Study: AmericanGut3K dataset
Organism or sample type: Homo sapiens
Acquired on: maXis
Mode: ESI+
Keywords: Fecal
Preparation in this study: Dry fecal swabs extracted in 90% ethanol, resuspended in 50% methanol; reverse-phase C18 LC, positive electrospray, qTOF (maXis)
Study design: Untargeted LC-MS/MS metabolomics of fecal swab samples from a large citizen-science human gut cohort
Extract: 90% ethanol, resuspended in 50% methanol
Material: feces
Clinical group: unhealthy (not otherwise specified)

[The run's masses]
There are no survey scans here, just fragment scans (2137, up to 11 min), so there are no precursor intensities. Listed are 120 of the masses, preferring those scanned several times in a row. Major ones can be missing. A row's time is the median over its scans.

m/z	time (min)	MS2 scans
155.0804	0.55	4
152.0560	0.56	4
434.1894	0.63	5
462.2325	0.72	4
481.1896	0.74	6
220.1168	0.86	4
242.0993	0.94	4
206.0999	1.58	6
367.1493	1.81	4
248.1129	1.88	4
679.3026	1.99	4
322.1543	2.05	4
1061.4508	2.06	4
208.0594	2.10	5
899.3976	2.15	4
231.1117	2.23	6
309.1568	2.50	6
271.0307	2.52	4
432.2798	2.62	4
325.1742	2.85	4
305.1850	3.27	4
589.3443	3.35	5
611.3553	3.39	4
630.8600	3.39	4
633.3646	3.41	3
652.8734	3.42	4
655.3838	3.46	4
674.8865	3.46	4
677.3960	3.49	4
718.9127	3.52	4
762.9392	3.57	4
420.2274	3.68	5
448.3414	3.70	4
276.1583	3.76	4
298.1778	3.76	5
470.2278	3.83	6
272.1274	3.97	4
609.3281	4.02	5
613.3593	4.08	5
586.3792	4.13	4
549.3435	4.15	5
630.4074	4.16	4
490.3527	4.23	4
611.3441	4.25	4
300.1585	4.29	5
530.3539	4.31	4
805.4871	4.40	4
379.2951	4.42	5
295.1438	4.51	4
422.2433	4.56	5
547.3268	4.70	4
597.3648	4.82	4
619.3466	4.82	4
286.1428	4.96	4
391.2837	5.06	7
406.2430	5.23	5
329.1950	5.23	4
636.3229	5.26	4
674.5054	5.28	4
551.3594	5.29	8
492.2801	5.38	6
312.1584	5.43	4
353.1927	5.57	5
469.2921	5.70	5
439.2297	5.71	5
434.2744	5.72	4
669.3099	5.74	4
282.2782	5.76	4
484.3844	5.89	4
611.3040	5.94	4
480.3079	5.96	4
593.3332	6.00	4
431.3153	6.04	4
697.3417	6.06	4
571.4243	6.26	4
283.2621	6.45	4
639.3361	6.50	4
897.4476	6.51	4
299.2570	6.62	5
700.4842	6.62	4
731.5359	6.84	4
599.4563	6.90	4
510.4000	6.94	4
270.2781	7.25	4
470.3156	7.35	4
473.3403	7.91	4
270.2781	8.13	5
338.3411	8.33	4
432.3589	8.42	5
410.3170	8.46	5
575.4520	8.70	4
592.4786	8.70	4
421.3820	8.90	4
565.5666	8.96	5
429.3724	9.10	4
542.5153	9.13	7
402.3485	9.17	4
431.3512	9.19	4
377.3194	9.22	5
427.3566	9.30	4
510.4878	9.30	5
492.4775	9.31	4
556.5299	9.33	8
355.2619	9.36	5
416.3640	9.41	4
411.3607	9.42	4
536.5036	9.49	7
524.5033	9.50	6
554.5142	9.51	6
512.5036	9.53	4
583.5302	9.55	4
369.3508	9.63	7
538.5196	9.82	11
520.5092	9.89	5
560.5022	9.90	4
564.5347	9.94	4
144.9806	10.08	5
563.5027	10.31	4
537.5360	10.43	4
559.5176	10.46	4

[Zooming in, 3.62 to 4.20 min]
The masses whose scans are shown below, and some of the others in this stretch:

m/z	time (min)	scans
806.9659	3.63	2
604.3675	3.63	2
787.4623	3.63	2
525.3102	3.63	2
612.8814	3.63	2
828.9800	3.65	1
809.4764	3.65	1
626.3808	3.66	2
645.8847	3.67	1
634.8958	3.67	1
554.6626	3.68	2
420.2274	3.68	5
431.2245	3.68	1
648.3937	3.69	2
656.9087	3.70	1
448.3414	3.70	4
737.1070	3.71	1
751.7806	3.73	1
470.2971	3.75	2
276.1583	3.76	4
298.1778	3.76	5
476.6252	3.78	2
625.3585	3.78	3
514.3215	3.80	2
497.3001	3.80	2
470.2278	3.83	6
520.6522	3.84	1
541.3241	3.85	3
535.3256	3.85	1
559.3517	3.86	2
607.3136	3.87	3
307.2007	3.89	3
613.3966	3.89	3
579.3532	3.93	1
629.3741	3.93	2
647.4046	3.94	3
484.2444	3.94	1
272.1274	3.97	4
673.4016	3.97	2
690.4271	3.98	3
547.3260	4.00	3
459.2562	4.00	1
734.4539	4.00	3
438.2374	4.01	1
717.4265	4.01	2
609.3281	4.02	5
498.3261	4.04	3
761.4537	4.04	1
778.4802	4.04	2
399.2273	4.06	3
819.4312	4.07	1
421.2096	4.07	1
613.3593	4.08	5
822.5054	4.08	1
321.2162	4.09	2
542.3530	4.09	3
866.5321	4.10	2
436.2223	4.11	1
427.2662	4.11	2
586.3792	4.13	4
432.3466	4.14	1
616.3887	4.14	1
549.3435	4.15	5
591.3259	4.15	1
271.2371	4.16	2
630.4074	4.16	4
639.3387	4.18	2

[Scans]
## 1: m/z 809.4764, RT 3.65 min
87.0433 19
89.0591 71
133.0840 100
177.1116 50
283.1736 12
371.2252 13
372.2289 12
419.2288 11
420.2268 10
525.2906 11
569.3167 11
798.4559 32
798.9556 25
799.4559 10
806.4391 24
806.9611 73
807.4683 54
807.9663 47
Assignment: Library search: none. No confident formula. Small ions: 89.0591 C4H9O2+, 87.0433 C4H7O2+. Often a marker: 89.0591 (polyethylene glycol unit); isomers are possible.

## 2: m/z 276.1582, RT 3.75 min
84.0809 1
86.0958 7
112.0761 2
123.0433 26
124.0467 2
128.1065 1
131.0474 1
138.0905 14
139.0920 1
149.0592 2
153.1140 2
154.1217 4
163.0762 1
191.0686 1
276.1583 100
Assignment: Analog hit: Piperanine | O=C(C=CCCc1ccc2c(c1)OCO2)N1CCCCC1 | [M+H]+ | delta -12.0000 | -C. Likely C16H21NO3, observed as [M+H]+.

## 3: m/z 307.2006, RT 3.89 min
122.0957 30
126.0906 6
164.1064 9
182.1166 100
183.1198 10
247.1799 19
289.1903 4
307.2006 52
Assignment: Ion formula probably C17H27N2O3+. Estimated probability 0.51.

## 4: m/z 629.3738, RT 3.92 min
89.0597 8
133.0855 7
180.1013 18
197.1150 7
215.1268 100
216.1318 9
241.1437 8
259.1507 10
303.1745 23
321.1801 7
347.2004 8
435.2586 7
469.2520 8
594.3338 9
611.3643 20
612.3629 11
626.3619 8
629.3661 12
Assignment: Ion C29H57O14+, likely [M+H]+ of C29H56O14; structure open. This scan alone may not settle the call. Estimated probability 0.71.
Possible structures for C29H56O14 [M+H]+ (probability): C#CCOCCOCCOCCOCCOCCOCCOCCOCCOCCOCCOCCOCCOCCO, p=35%; something else, p=65%

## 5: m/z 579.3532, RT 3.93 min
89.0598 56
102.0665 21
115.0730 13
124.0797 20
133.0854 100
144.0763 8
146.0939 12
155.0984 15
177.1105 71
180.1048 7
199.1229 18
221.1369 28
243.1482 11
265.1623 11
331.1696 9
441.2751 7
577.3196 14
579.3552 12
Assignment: Ion formula probably C32H51O9+. This scan alone may not settle the call. Estimated probability 0.86.

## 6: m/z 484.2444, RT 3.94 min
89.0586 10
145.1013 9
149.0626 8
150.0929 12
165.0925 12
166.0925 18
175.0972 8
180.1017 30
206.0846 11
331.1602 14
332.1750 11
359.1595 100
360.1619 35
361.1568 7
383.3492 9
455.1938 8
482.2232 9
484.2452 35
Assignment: Ion formula probably C27H30N7O2+. Estimated probability 0.59.

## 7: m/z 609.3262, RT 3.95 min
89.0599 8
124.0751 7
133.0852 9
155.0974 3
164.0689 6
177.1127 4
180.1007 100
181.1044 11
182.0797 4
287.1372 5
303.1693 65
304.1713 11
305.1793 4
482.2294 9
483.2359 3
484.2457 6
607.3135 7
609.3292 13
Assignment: Ion C33H45N4O7+, likely [M+H]+ of C33H44N4O7; structure open. Estimated probability 0.84.

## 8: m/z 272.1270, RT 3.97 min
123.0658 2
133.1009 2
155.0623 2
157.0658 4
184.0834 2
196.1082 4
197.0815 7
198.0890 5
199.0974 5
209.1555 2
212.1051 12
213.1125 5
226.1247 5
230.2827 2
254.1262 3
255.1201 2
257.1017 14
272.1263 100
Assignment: Ion C16H18NO3+, likely [M+H]+ of C16H17NO3; structure open.

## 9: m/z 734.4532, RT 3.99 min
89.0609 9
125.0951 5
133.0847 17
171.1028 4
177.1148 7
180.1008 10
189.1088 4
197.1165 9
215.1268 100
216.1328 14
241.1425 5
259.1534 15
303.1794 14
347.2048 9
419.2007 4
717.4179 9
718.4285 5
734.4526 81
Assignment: Ion C33H68NO16+, likely [M+NH4]+ of C33H64O16; structure open. Estimated probability 0.83.

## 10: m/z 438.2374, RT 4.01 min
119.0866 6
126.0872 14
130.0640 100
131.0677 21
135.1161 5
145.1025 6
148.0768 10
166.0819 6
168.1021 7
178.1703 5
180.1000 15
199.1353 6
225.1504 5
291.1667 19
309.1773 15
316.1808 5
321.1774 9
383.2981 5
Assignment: Ion formula probably C25H32N3O4+. Estimated probability 0.59.

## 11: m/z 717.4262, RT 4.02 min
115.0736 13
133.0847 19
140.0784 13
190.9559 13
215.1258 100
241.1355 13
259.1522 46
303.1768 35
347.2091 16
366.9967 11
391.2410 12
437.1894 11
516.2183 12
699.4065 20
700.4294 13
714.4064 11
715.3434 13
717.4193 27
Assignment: Appears at about the same time as scan 9, and the two masses fit one molecule, C33H64O16, as [M+NH4]+ there and [M+H]+ here. That would make the ion C33H65O16+.

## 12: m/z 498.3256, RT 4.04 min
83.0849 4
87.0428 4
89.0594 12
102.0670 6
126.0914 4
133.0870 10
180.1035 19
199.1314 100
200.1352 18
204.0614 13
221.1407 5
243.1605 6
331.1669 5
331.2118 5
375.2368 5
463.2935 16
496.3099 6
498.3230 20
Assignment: Ion formula probably C23H48NO10+. This scan alone may not settle the call. Estimated probability 0.77.

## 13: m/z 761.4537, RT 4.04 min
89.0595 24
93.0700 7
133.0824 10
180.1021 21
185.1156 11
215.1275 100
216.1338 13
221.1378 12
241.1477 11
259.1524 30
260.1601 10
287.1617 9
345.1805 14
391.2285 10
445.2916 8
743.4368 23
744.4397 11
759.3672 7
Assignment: Ion C35H69O17+, likely [M+H]+ of C35H68O17; structure open. This scan alone may not settle the call. Estimated probability 0.82.
Possible structures for C35H68O17 [M+H]+ (probability): O=C(O)CCCCCCCC(=O)OCCOCCOCCOCCOCCOCCOCCOCCOCCOCCOCCOCCOCCO (in silico), p=15%; something else, p=85%

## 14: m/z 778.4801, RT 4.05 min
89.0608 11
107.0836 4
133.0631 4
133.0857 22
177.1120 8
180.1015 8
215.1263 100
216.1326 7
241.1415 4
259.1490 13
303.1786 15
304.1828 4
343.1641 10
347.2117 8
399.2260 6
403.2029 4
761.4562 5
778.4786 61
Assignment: Appears at about the same time as scan 13, and the two masses fit one molecule, C35H68O17, as [M+H]+ there and [M+NH4]+ here. The ion is then C35H72NO17+.
Possible structures for C35H68O17 [M+NH4]+ (probability): O=C(O)CCCCCCCC(=O)OCCOCCOCCOCCOCCOCCOCCOCCOCCOCCOCCOCCOCCO (in silico), p=19%; something else, p=81%

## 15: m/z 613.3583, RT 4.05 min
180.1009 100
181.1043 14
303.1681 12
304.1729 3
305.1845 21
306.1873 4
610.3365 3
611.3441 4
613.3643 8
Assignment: Ion formula probably C33H49N4O7+. Estimated probability 0.70.

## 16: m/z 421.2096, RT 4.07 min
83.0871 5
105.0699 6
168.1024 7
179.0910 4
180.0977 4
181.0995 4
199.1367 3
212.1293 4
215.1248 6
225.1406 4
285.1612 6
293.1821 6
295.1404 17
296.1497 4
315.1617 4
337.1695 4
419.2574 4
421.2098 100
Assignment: Ion formula probably C23H30N2NaO4+. Estimated probability 0.68.
Possible structures for C23H30N2O4 [M+Na]+ (probability): Pholcodine, CN1CCC23c4c5ccc(OCCN6CCOCC6)c4OC2C(O)C=CC3C1C5, p=27%; something else, p=73%

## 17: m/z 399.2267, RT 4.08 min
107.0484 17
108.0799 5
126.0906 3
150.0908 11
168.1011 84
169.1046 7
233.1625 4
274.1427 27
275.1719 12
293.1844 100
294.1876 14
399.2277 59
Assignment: Ion C23H31N2O4+, likely [M+H]+ of C23H30N2O4; structure open. Estimated probability 0.85.

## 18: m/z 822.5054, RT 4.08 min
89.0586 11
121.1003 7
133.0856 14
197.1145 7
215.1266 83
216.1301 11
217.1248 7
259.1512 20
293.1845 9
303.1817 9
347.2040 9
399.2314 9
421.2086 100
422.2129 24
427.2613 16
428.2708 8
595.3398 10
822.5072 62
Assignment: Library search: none. No confident formula. Small ions: 133.0856 C6H13O3+, 121.1003 C9H13+, 89.0586 C4H9O2+.

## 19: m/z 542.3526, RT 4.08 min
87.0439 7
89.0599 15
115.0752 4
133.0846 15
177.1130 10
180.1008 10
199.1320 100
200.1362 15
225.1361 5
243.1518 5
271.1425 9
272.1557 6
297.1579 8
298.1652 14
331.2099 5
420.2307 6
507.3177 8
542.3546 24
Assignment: Ion formula probably C25H52NO11+. Estimated probability 0.70.

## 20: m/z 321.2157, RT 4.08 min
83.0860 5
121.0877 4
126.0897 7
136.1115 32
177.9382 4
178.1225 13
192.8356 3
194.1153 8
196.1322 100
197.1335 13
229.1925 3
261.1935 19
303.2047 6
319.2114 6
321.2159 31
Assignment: Ion C18H29N2O3+, likely [M+H]+ of C18H28N2O3; structure open. This scan alone may not settle the call. Estimated probability 0.74.

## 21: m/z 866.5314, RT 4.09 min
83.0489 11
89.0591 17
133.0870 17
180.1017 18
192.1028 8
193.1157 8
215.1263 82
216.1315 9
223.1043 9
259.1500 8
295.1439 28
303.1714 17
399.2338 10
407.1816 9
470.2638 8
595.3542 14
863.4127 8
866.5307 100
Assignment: Ion formula C39H80NO19+; adduct and structure open. This scan alone may not settle the call. Estimated probability 0.93.

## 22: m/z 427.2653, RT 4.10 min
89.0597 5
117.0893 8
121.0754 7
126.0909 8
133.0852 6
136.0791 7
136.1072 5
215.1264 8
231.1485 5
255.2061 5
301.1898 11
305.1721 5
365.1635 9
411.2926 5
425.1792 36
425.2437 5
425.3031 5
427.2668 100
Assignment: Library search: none. No confident formula. Small ions: 126.0909 C7H12NO+, 121.0754 C7H9N2+, 89.0597 C4H9O2+.

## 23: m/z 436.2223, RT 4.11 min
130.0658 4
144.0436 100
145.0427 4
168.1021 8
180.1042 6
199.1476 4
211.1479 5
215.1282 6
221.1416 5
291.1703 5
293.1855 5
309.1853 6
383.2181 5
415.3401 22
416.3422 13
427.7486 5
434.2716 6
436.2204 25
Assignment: Ion C25H30N3O4+, likely [M+H]+ of C25H29N3O4; structure open. Estimated probability 0.76.

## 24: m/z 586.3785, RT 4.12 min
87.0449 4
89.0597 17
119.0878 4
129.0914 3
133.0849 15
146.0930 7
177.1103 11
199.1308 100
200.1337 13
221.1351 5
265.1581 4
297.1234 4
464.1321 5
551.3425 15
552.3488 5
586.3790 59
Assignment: Ion C27H56NO12+, likely [M+NH4]+ of C27H52O12; structure open. This scan alone may not settle the call. Estimated probability 0.75.

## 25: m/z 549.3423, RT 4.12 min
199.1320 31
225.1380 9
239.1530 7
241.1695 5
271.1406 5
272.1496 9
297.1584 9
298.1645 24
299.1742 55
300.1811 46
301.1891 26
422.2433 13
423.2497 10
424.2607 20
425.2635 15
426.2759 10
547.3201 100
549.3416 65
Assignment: Ion C32H45N4O4+, likely [M+H]+ of C32H44N4O4; structure open. This scan alone may not settle the call. Estimated probability 0.85.

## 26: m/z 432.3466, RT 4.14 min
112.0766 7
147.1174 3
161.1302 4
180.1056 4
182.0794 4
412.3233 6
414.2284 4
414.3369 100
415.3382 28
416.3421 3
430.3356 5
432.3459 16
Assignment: Ion formula C27H46NO3+; adduct and structure open. This scan alone may not settle the call.

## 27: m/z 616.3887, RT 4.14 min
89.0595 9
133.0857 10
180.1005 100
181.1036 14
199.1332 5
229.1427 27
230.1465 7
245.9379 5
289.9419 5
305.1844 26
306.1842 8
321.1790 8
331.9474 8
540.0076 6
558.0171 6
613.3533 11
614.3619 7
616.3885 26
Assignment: Ion formula probably C28H58NO13+. This scan alone may not settle the call. Estimated probability 0.87.

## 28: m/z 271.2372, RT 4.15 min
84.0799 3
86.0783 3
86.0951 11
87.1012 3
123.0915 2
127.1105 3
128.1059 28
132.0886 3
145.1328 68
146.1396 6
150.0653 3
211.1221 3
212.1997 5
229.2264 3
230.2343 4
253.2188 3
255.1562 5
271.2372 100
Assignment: Ion C15H31N2O2+, likely [M+H]+ of C15H30N2O2; structure open. Estimated probability 0.94.
Possible structures for C15H30N2O2 [M+H]+ (probability): CCCCCCCC(=O)NCCCCCNC(C)=O (in silico), p=22%; something else, p=78%

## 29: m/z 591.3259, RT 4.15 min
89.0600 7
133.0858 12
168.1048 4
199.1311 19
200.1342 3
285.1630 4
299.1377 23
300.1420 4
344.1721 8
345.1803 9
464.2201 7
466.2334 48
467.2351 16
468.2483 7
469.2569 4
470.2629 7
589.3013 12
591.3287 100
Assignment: Ion formula probably C29H52O10P+. This scan alone may not settle the call.

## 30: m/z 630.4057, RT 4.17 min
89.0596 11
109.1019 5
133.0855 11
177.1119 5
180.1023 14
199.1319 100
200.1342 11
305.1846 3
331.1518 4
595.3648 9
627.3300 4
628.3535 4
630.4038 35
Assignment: Ion C29H60NO13+, likely [M+NH4]+ of C29H56O13; structure open. Estimated probability 0.79.

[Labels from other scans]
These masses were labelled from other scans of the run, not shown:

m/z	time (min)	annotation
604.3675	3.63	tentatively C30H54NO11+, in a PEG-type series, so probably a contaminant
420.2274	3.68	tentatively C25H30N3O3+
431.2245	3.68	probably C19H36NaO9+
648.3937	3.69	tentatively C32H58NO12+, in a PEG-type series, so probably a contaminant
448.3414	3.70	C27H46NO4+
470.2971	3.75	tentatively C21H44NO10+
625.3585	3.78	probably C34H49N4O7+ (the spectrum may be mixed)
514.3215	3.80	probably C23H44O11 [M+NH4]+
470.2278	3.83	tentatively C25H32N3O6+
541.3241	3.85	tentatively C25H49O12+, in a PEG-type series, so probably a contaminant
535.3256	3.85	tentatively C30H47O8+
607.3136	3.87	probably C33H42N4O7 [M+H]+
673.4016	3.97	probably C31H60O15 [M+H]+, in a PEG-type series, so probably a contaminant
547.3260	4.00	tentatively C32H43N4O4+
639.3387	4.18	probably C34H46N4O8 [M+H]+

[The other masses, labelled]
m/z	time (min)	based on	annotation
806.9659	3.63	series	probably an ethoxylated polymer, in a series with steps of C2H4O
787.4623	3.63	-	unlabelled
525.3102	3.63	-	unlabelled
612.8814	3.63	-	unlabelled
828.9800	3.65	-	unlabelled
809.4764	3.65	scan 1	unlabelled
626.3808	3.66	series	probably an ethoxylated polymer, in a series with steps of C2H4O
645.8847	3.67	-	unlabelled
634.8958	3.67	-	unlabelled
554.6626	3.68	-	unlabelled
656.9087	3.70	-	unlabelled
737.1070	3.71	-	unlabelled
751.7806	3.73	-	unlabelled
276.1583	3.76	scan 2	probably C16H21NO3 [M+H]+
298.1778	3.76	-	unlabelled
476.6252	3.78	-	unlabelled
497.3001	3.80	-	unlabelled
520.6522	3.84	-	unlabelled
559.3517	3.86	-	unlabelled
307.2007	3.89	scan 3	tentatively C17H27N2O3+
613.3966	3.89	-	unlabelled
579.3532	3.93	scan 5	tentatively C32H51O9+
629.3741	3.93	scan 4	probably C29H56O14 [M+H]+, in a PEG-type series, so probably a contaminant
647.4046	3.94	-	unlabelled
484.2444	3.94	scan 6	tentatively C27H30N7O2+
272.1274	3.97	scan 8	probably C16H17NO3 [M+H]+
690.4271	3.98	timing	probably [M+NH4]+ of the molecule that gives 673.4016 (C31H60O15), in a PEG-type series, so probably a contaminant
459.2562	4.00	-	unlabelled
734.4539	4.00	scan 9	probably C33H64O16 [M+NH4]+, in a PEG-type series, so probably a contaminant
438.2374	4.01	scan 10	tentatively C25H32N3O4+
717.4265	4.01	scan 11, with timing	probably [M+H]+ of the molecule that gives 734.4539 (C33H64O16), in a PEG-type series, so probably a contaminant
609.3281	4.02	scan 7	probably C33H44N4O7 [M+H]+
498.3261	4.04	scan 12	tentatively C23H48NO10+, in a PEG-type series, so probably a contaminant
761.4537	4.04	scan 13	probably C35H68O17 [M+H]+, in a PEG-type series, so probably a contaminant
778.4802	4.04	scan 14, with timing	probably [M+NH4]+ of the molecule that gives 761.4537 (C35H68O17), in a PEG-type series, so probably a contaminant
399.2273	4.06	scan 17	probably C23H30N2O4 [M+H]+
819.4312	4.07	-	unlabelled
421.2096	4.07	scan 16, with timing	probably [M+Na]+ of the molecule that gives 399.2273 (C23H30N2O4)
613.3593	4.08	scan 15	tentatively C33H49N4O7+
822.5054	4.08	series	probably an ethoxylated polymer, in a series with steps of C2H4O
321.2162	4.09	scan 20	probably C18H28N2O3 [M+H]+
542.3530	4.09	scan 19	tentatively C25H52NO11+, in a PEG-type series, so probably a contaminant
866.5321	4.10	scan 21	probably C39H80NO19+, in a PEG-type series, so probably a contaminant
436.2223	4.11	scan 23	probably C25H29N3O4 [M+H]+
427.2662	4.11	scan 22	unlabelled
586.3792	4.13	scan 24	probably C27H52O12 [M+NH4]+, in a PEG-type series, so probably a contaminant
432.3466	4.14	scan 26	probably C27H46NO3+
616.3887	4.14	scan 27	tentatively C28H58NO13+
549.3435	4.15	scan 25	probably C32H44N4O4 [M+H]+
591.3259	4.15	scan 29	tentatively C29H52O10P+
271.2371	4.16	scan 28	probably C15H30N2O2 [M+H]+
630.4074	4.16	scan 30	probably C29H56O13 [M+NH4]+, in a PEG-type series, so probably a contaminant

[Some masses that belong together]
- At 3.97 min, 2 masses probably come from one molecule, C31H60O15, in a PEG-type series, so probably a contaminant: 673.4016 [M+H]+ and 690.4271 [M+NH4]+.
- At 4.00 min, 2 masses probably come from one molecule, C33H64O16, in a PEG-type series, so probably a contaminant: 734.4539 [M+NH4]+ and 717.4265 [M+H]+.
- At 4.04 min, 2 masses probably come from one molecule, C35H68O17, in a PEG-type series, so probably a contaminant: 761.4537 [M+H]+ and 778.4802 [M+NH4]+.
- At 4.06 min, 2 masses probably come from one molecule, C23H30N2O4: 399.2273 [M+H]+ and 421.2096 [M+Na]+.